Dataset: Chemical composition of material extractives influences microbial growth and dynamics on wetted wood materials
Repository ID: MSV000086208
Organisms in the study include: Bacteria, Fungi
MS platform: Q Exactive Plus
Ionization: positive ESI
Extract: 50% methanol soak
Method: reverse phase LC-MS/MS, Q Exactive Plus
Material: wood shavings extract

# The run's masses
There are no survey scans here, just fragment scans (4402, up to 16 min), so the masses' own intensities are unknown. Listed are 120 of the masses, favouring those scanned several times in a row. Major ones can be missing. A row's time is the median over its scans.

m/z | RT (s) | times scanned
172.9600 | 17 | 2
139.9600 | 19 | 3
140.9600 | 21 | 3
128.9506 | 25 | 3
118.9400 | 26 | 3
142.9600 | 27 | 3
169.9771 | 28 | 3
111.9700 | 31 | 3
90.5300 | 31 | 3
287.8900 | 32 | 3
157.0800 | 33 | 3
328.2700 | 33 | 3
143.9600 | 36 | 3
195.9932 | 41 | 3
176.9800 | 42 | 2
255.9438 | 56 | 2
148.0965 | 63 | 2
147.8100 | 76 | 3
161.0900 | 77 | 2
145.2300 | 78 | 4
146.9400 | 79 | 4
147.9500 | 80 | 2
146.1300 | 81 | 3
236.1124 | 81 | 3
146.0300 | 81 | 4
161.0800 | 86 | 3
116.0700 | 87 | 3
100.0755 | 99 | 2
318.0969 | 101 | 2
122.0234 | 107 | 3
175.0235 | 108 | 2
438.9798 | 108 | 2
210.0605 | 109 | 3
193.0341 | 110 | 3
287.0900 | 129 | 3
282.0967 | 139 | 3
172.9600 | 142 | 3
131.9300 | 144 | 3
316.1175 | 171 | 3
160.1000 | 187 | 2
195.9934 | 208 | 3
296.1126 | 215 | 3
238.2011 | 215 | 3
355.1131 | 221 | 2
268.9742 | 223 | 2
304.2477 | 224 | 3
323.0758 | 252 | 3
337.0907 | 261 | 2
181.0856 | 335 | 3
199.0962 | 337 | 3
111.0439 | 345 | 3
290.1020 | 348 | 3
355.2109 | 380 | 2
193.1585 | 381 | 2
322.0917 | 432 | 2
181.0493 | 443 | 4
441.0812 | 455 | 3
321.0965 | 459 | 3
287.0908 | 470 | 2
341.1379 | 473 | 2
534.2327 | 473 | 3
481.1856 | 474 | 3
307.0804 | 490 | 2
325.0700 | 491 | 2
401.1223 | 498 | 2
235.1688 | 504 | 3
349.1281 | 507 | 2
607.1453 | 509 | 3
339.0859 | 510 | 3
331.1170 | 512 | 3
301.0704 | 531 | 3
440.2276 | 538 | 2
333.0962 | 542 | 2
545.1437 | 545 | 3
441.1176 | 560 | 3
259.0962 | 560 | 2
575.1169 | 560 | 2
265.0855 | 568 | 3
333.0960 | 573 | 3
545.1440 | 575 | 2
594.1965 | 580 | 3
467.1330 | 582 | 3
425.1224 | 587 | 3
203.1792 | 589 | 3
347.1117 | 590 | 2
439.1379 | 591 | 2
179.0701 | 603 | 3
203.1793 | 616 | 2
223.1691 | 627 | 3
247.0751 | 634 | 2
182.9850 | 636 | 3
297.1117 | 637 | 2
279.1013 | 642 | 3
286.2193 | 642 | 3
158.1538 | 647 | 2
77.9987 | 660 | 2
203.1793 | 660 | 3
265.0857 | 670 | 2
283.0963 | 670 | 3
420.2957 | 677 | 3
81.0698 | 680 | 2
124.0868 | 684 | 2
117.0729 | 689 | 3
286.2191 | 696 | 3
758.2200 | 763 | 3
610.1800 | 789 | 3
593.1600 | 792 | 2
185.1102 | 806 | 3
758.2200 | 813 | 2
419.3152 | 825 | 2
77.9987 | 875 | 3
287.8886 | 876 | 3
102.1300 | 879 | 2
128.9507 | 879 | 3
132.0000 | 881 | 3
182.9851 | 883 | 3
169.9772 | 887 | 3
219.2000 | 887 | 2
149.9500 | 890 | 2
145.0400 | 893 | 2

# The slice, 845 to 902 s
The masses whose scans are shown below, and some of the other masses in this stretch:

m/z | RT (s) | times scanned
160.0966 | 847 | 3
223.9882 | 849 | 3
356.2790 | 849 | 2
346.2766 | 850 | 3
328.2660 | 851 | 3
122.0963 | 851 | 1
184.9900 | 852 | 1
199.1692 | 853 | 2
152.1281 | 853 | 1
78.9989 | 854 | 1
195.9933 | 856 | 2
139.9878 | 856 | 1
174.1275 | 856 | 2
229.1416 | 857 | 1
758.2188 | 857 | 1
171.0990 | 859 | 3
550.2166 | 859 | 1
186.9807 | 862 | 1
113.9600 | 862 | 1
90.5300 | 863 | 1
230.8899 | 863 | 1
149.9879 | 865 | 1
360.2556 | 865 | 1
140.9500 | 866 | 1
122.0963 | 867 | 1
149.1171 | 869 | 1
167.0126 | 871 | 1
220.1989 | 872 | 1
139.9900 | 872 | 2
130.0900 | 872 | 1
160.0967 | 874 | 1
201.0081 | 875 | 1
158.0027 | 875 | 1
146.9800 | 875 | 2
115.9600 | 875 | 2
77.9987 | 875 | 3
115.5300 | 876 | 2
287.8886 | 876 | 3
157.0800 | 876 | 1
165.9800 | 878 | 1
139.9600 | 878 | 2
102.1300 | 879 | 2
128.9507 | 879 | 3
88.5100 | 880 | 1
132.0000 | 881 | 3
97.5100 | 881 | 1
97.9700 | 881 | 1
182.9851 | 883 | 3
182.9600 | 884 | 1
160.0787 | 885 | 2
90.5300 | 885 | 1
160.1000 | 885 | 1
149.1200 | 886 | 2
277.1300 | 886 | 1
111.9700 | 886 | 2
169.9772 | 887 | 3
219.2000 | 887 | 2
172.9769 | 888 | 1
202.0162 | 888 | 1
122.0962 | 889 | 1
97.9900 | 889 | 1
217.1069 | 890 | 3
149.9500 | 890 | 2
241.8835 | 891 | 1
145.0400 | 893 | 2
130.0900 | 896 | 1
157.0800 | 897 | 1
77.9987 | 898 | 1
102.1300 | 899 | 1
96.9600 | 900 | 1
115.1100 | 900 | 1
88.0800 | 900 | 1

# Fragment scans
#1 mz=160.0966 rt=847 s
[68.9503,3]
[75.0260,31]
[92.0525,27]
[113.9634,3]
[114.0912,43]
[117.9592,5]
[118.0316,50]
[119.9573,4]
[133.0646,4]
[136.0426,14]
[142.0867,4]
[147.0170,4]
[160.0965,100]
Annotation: Ion C7H14NO3+, likely [M+H]+ of C7H13NO3; structure open.

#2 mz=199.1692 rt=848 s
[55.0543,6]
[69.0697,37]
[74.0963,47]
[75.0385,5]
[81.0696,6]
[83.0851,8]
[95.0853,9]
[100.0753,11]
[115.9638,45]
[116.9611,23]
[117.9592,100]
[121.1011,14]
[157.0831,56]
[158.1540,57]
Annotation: Ion C12H23O2+, likely [M+H]+ of C12H22O2; structure open. Some main peaks are unassigned, so the spectrum may be mixed.

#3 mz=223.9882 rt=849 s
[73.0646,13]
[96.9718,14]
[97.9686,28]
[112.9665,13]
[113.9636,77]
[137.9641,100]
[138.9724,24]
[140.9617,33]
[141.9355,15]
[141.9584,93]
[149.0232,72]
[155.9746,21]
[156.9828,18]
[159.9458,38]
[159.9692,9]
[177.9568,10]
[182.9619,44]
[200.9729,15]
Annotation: Likely inorganic or metal-containing ion. (p = 0.80)

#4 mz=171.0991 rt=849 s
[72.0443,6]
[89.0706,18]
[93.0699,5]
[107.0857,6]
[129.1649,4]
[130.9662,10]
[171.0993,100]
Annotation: Ion formula C7H16NaO3+; adduct and structure open. Another ion of the same compound would help confirm this.

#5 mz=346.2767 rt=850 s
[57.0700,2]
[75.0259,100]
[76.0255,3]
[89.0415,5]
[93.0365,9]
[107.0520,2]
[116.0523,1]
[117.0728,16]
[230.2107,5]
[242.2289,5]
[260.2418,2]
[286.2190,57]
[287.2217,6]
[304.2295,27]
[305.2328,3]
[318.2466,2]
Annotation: Candidate ion formulas, none certain: C19H40NO2S+, score 0.19. Precursor loses C3H6 to 304.2295.

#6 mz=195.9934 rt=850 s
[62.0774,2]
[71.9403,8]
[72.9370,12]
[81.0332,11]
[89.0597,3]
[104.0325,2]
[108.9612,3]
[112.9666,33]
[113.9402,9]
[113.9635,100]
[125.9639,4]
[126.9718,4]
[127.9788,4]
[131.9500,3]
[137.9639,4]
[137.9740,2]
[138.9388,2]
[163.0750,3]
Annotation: Likely inorganic or metal-containing ion. (p = 0.80)

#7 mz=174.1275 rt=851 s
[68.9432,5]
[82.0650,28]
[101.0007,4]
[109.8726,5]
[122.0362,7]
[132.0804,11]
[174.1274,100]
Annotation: Ion C12H16N+, likely [M+H]+ of C12H15N; structure open. (p = 0.85).
Candidates for C12H15N [M+H]+, with the chance of each:
  6-(3-methylphenyl)-2,3,4,5-tetrahydropyridine, Cc1cccc(C2=NCCCC2)c1, p=11%
  5-benzyl-4-methyl-3,4-dihydro-2H-pyrrole, CC1CCN=C1Cc1ccccc1, p=3%
  none of these, p=86%
Peaks:
  82.0650 = C5H8N+ (C7H8 lost)
  132.0804 = C9H10N+ (C3H6 lost)
  174.1274 = precursor

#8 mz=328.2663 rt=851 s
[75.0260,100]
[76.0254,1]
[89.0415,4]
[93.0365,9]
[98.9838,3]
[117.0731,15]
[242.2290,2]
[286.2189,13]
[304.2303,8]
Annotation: Candidate ion formulas, none certain: C19H38NOS+, score 0.53. The first would be C19H37NOS as [M+H]+. Assuming C19H38NOS+: assigned ions: 286.2189 C16H32NOS+, 117.0731 C6H13S+, 93.0365 C3H9OS+, 75.0260 C3H7S+. Precursor loses C3H6 to 286.2189.

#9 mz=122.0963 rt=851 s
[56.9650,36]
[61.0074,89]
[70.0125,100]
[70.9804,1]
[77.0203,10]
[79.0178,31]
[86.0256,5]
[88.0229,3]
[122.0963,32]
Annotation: Ion formula C8H12N+; adduct and structure open. A better scan would help confirm this. Some main peaks are unassigned, so the spectrum may be mixed.

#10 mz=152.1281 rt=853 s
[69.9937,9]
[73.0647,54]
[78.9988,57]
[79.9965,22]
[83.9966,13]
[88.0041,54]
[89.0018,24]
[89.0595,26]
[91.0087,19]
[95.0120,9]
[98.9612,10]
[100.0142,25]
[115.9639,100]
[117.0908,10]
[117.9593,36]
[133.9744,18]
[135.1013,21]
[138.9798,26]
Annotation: Ion formula C6H18NO3+; adduct and structure open. Some main peaks are unassigned, so the spectrum may be mixed.

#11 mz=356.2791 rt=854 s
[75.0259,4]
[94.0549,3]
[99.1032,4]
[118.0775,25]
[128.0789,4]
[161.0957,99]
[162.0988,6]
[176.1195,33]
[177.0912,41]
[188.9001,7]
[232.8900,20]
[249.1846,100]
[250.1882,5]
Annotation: Tentative composition C20H38NO4+. (p = 0.78).
Peaks:
  118.0775 = C9H10+•
  161.0957 = C11H13O+
  176.1195 = C12H16O+•
  177.0912 = C11H13O2+

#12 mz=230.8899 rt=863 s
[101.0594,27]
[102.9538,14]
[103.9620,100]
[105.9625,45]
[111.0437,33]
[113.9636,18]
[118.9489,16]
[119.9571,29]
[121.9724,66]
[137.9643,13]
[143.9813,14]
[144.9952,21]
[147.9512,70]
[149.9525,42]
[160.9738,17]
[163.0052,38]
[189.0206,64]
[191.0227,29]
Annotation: Unknown.

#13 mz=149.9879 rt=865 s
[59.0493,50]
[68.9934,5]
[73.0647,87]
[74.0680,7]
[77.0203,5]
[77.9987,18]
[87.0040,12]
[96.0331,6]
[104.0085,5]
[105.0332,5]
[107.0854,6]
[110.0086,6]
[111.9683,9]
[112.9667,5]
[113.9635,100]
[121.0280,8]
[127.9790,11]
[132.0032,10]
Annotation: No confident match or formula.

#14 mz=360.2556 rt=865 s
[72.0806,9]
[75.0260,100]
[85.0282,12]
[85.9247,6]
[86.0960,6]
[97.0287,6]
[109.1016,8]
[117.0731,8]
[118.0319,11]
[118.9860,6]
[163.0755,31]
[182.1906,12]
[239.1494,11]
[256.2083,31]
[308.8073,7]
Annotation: Candidate ion formulas, none certain: C19H38NO3S+, score 0.66. The first would be C19H37NO3S as [M+H]+. Assuming C19H38NO3S+: fragment formulas: 256.2083 C15H30NS+, 182.1906 C12H24N+, 163.0755 C10H11O2+, 118.0319 C4H8NOS+, 117.0731 C6H13S+, 109.1016 C8H13+, 97.0287 C5H5O2+, 86.0960 C5H12N+, 85.0282 C4H5O2+, 75.0260 C3H7S+, 72.0806 C4H10N+.

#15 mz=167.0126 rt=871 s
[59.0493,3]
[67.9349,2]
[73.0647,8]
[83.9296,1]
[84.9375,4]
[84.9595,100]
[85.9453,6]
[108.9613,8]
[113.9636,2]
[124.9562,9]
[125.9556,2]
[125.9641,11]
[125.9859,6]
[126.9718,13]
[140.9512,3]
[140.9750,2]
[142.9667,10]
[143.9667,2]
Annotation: Likely inorganic or metal-containing ion. (p = 0.65)

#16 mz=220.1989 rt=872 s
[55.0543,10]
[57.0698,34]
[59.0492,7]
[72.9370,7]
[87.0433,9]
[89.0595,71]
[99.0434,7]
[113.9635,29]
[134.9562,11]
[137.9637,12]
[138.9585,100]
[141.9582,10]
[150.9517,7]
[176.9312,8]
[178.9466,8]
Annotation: No confident match or formula.

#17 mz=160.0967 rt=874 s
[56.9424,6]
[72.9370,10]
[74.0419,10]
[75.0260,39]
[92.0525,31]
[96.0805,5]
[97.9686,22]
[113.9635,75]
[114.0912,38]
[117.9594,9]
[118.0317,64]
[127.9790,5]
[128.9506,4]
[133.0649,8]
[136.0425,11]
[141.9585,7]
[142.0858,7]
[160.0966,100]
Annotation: Ion C7H14NO3+, likely [M+H]+ of C7H13NO3; structure open. Some main peaks are unassigned, so the spectrum may be mixed.

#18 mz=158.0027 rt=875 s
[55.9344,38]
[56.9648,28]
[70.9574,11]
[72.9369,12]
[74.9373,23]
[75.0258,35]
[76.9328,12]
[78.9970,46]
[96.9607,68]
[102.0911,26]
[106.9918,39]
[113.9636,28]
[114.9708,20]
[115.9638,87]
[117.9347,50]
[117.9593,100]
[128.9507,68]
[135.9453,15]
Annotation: Likely inorganic or metal-containing ion. (p = 0.80)

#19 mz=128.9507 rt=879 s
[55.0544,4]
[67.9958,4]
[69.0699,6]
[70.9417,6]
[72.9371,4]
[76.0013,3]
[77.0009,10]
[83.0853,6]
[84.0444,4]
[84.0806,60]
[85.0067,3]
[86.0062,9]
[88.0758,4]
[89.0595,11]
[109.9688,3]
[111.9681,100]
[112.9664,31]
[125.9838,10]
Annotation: Unknown.

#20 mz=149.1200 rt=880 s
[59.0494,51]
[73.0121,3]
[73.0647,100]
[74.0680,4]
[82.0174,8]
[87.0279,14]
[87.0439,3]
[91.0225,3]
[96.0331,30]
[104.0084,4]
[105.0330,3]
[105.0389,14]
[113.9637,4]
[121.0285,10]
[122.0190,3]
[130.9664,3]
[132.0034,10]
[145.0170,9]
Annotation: Unassigned.

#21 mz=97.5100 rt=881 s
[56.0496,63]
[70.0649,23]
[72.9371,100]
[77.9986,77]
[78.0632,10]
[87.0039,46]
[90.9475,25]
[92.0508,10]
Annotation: Not annotated.

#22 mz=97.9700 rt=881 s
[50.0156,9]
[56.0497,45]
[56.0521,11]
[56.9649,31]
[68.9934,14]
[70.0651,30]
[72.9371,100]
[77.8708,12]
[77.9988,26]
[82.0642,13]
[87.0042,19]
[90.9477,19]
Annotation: Likely inorganic or metal-containing ion. A better scan would help confirm this. (p = 0.70)

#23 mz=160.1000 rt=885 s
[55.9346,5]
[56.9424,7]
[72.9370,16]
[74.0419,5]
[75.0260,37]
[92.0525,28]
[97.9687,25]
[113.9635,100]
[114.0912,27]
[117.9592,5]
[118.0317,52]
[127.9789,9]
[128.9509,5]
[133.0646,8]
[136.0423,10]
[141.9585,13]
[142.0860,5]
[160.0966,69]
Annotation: No annotation.

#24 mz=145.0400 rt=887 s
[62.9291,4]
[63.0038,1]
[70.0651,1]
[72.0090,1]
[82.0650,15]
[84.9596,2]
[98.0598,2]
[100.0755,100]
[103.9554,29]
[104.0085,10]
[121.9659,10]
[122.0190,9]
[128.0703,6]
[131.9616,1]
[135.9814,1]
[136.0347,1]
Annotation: Small ions: 82.0650 C5H8N+.

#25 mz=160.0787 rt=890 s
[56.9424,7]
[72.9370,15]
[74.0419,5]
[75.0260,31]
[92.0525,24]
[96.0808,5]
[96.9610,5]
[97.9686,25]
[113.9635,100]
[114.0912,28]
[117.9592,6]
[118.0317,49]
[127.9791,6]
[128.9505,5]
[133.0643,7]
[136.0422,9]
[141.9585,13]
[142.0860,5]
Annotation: Precursor loses C3H6 to 118.0317. Small ions: 114.0912 C6H12NO+.

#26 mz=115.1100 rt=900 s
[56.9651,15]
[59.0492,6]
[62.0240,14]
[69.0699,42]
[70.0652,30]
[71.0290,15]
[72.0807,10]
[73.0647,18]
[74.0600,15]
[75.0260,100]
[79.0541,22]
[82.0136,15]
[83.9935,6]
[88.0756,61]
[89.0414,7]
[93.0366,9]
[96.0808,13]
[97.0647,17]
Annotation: Small ions: 73.0647 C4H9O+, 72.0807 C4H10N+, 70.0652 C4H8N+, 69.0699 C5H9+, 59.0492 C3H7O+. Commonly read as 70.0652 (proline immonium), though other structures fit.

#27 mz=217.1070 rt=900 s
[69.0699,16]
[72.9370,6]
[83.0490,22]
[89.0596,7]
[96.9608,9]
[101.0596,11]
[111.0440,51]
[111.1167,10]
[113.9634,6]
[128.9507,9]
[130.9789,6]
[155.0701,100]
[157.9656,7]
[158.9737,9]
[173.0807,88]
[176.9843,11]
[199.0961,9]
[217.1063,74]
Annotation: [M+H]+ of C10H16O5; best candidate, uncertain: Lactone G (AA-DEG), O=C1CCCCC(=O)OCCOCCO1. (p = 0.59).
Candidates for C10H16O5 [M+H]+, with the chance of each:
  Lactone G (AA-DEG), O=C1CCCCC(=O)OCCOCCO1, p=59%
  none of these, p=41%
Peaks:
  69.0699 = C5H9+
  83.0490 = C5H7O+
  89.0596 = C4H9O2+
  101.0596 = C5H9O2+
  111.0440 = C6H7O2+
  111.1167 = C8H15+
  155.0701 = C8H11O3+ (C2H6O2 lost)
  173.0807 = C8H13O4+ (C2H4O lost)
  199.0961 = C10H15O4+ (H2O lost)
  217.1063 = precursor

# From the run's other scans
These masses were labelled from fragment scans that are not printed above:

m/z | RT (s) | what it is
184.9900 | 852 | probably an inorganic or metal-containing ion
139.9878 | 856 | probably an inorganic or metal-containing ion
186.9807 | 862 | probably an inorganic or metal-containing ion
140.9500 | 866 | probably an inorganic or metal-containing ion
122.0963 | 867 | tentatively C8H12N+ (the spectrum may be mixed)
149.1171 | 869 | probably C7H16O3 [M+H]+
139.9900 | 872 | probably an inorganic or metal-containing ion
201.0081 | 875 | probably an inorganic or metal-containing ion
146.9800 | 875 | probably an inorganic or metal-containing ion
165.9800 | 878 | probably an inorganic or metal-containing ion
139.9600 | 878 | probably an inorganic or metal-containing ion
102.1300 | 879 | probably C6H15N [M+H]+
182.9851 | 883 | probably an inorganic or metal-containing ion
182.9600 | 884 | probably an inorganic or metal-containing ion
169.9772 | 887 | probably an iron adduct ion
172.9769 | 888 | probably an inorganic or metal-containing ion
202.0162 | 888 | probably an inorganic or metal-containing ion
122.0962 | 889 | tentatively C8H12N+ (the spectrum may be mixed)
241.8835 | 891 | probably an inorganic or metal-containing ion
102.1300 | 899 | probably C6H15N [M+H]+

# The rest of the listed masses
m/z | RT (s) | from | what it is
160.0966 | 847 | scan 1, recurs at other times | probably C7H13NO3 [M+H]+ (perhaps background, or a peak's tail)
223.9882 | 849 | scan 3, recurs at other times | probably an inorganic or metal-containing ion (perhaps background, or a peak's tail)
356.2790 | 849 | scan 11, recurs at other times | tentatively C20H38NO4+ (perhaps background, or a peak's tail)
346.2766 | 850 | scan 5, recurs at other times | unlabelled (perhaps background, or a peak's tail)
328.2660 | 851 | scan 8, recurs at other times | unlabelled (perhaps background, or a peak's tail)
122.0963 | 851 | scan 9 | probably C8H12N+ (the spectrum may be mixed)
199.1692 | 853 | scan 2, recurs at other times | probably C12H22O2 [M+H]+ (the spectrum may be mixed) (perhaps background, or a peak's tail)
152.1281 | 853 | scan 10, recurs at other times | probably C6H18NO3+ (the spectrum may be mixed) (perhaps background, or a peak's tail)
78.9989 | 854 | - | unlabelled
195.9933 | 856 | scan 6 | probably an inorganic or metal-containing ion
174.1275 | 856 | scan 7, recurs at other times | probably C12H15N [M+H]+ (perhaps background, or a peak's tail)
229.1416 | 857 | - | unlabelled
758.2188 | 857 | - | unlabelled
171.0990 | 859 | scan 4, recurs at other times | probably C7H16NaO3+ (perhaps background, or a peak's tail)
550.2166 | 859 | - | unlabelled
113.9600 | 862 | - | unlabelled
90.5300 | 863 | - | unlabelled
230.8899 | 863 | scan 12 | unlabelled
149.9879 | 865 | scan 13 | unlabelled
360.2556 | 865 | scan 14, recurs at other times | unlabelled (perhaps background, or a peak's tail)
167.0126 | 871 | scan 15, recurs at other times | probably an inorganic or metal-containing ion (perhaps background, or a peak's tail)
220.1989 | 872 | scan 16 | unlabelled
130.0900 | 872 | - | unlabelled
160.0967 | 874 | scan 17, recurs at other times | probably C7H13NO3 [M+H]+ (the spectrum may be mixed) (perhaps background, or a peak's tail)
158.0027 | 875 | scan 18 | probably an inorganic or metal-containing ion
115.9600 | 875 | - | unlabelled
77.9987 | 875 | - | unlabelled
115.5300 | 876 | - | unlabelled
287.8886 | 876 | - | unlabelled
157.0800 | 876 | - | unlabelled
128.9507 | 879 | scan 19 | unlabelled
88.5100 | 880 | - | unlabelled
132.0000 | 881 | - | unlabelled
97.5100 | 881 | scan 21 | unlabelled
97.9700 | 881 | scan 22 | probably an inorganic or metal-containing ion
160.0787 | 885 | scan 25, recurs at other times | unlabelled (perhaps background, or a peak's tail)
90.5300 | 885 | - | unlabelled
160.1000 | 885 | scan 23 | unlabelled
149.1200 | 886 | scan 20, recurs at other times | unlabelled (perhaps background, or a peak's tail)
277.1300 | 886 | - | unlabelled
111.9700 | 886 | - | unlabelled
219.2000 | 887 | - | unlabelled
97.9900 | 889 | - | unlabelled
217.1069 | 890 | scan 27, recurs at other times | tentatively Lactone G (AA-DEG), C10H16O5 [M+H]+, usually a lab contaminant (perhaps background, or a peak's tail)
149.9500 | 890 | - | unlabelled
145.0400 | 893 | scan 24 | unlabelled
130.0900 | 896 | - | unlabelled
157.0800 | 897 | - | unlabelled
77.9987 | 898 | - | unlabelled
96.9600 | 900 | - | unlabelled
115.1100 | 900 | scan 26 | unlabelled
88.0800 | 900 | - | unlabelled